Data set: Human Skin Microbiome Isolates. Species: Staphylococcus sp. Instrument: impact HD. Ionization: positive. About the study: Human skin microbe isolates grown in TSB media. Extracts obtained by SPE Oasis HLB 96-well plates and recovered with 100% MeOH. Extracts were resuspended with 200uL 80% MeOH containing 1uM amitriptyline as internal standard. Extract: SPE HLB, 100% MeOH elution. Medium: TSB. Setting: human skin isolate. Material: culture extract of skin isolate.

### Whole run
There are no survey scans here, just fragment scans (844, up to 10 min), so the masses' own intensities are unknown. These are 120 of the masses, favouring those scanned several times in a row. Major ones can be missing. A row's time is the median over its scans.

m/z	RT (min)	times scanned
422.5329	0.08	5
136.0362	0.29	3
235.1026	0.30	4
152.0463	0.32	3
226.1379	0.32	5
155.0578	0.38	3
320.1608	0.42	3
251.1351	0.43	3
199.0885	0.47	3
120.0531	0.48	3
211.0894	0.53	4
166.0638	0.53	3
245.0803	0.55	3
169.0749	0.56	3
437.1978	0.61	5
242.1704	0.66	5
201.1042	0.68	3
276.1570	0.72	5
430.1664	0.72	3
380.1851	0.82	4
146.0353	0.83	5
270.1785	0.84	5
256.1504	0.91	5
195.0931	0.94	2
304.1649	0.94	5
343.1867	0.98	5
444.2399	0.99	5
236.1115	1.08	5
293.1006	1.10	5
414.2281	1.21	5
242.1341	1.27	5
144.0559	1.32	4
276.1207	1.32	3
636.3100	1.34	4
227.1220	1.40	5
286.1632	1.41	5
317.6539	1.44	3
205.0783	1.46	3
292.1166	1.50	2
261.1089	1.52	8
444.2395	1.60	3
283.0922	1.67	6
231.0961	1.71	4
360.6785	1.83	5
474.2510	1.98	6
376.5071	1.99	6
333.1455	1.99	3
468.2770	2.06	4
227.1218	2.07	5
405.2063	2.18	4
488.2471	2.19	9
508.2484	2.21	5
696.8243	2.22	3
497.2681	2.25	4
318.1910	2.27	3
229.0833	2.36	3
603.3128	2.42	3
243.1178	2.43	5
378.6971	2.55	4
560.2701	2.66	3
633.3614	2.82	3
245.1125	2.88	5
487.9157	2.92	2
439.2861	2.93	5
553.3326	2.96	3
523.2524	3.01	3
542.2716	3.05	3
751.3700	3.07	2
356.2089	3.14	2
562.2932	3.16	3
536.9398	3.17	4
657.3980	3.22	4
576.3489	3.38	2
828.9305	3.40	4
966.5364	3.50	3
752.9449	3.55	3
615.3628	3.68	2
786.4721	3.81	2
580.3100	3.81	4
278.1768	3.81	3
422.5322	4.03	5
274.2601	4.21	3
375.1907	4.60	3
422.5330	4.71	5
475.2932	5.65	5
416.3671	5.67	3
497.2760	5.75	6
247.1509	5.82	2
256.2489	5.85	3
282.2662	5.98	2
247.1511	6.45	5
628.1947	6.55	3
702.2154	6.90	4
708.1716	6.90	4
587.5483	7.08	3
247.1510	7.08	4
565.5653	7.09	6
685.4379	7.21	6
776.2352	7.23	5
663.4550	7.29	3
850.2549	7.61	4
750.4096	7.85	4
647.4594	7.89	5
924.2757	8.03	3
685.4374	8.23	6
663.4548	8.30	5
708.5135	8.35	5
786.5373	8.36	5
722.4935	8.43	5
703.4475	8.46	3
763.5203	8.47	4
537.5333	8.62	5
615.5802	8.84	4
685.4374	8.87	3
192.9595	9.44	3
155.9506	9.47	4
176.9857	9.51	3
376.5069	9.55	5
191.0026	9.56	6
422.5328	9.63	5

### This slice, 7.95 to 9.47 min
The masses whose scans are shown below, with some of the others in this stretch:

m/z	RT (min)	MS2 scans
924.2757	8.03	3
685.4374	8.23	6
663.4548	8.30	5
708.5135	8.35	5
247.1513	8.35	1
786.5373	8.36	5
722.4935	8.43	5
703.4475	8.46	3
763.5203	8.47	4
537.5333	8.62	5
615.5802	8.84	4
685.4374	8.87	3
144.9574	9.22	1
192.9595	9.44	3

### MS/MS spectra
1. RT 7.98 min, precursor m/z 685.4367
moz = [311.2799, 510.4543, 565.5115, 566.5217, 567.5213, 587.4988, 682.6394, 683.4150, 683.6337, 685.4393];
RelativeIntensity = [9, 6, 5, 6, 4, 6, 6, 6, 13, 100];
Best ion formula, uncertain: C42H63NaO4P+. This ion alone may not settle the call.

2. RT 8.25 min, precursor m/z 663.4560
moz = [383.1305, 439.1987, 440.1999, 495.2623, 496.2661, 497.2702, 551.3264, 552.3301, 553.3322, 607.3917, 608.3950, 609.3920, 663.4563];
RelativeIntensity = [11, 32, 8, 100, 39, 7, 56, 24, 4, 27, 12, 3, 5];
The ion is C42H64O4P+. This scan alone may not settle the call.

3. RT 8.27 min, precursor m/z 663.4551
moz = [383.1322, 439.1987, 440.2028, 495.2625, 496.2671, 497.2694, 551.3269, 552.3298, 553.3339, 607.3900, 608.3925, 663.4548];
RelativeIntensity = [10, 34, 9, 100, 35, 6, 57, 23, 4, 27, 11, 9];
The ion is C42H64O4P+. This scan alone may not settle the call.

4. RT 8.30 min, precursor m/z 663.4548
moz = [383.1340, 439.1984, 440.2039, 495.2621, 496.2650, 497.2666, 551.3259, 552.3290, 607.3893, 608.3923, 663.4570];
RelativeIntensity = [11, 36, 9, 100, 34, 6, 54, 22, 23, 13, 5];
The ion is C42H64O4P+. This scan alone may not settle the call.

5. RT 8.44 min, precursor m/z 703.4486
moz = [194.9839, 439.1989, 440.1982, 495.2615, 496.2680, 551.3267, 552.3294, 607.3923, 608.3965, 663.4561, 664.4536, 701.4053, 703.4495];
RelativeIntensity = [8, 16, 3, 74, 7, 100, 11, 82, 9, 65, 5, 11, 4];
Best ion formula, uncertain: C42H65NaO5P+.
Annotated peaks:
- 703.4495: C42H65NaO5P+ precursor
- 607.3923: C38H56O4P+ (C4H9NaO lost)

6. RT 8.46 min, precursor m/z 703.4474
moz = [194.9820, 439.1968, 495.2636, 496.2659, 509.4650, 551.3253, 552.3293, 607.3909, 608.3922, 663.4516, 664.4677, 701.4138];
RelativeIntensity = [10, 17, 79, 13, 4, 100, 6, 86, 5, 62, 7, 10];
Best ion formula, uncertain: C42H65NaO5P+.
Annotated peaks:
- 607.3909: C38H56O4P+ (C4H9NaO lost)
- 551.3253: C32H49NaO4P+
- 495.2636: C28H41NaO4P+
- 194.9820: C6H5NaO4P+

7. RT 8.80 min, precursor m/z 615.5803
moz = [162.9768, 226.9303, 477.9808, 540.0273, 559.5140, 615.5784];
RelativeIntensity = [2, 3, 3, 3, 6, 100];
Likely inorganic or metal-containing ion.

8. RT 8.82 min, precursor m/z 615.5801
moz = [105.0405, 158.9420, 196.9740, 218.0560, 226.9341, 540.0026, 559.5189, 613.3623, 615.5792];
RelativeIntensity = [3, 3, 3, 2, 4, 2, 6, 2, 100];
Best ion formula, uncertain: C38H76N2NaO2+. This scan alone may not settle the call.

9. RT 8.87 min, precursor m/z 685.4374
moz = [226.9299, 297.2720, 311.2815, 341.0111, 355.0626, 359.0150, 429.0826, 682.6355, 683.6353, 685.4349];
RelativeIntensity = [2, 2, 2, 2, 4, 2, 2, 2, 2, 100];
The ion is C42H63NaO4P+. This ion alone may not settle the call.

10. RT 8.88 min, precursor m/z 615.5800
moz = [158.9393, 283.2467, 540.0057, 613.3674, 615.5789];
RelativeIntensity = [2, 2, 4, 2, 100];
Best ion formula, uncertain: C38H76N2NaO2+. This scan alone may not settle the call.

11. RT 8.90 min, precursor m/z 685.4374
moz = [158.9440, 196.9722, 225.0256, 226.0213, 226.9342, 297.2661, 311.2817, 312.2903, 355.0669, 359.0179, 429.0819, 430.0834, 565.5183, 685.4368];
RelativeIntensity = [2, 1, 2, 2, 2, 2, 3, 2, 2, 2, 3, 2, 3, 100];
The ion is C42H63NaO4P+. This ion alone may not settle the call.

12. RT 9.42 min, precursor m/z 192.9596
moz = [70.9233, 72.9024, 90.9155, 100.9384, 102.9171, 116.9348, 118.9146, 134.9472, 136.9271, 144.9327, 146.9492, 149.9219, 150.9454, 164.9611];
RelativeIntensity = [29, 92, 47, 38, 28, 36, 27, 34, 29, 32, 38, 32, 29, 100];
Likely inorganic or metal-containing ion.

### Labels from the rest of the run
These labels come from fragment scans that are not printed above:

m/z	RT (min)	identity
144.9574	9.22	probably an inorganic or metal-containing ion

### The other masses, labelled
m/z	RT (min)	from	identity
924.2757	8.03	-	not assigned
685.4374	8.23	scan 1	tentatively C42H63NaO4P+
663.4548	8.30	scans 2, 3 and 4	probably C42H64O4P+
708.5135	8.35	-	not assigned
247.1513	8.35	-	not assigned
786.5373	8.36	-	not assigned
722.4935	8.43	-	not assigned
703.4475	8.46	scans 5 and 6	tentatively C42H65NaO5P+
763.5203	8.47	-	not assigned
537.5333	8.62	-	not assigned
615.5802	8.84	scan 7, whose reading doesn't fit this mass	not assigned
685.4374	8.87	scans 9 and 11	probably C42H63NaO4P+
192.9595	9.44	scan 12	probably an inorganic or metal-containing ion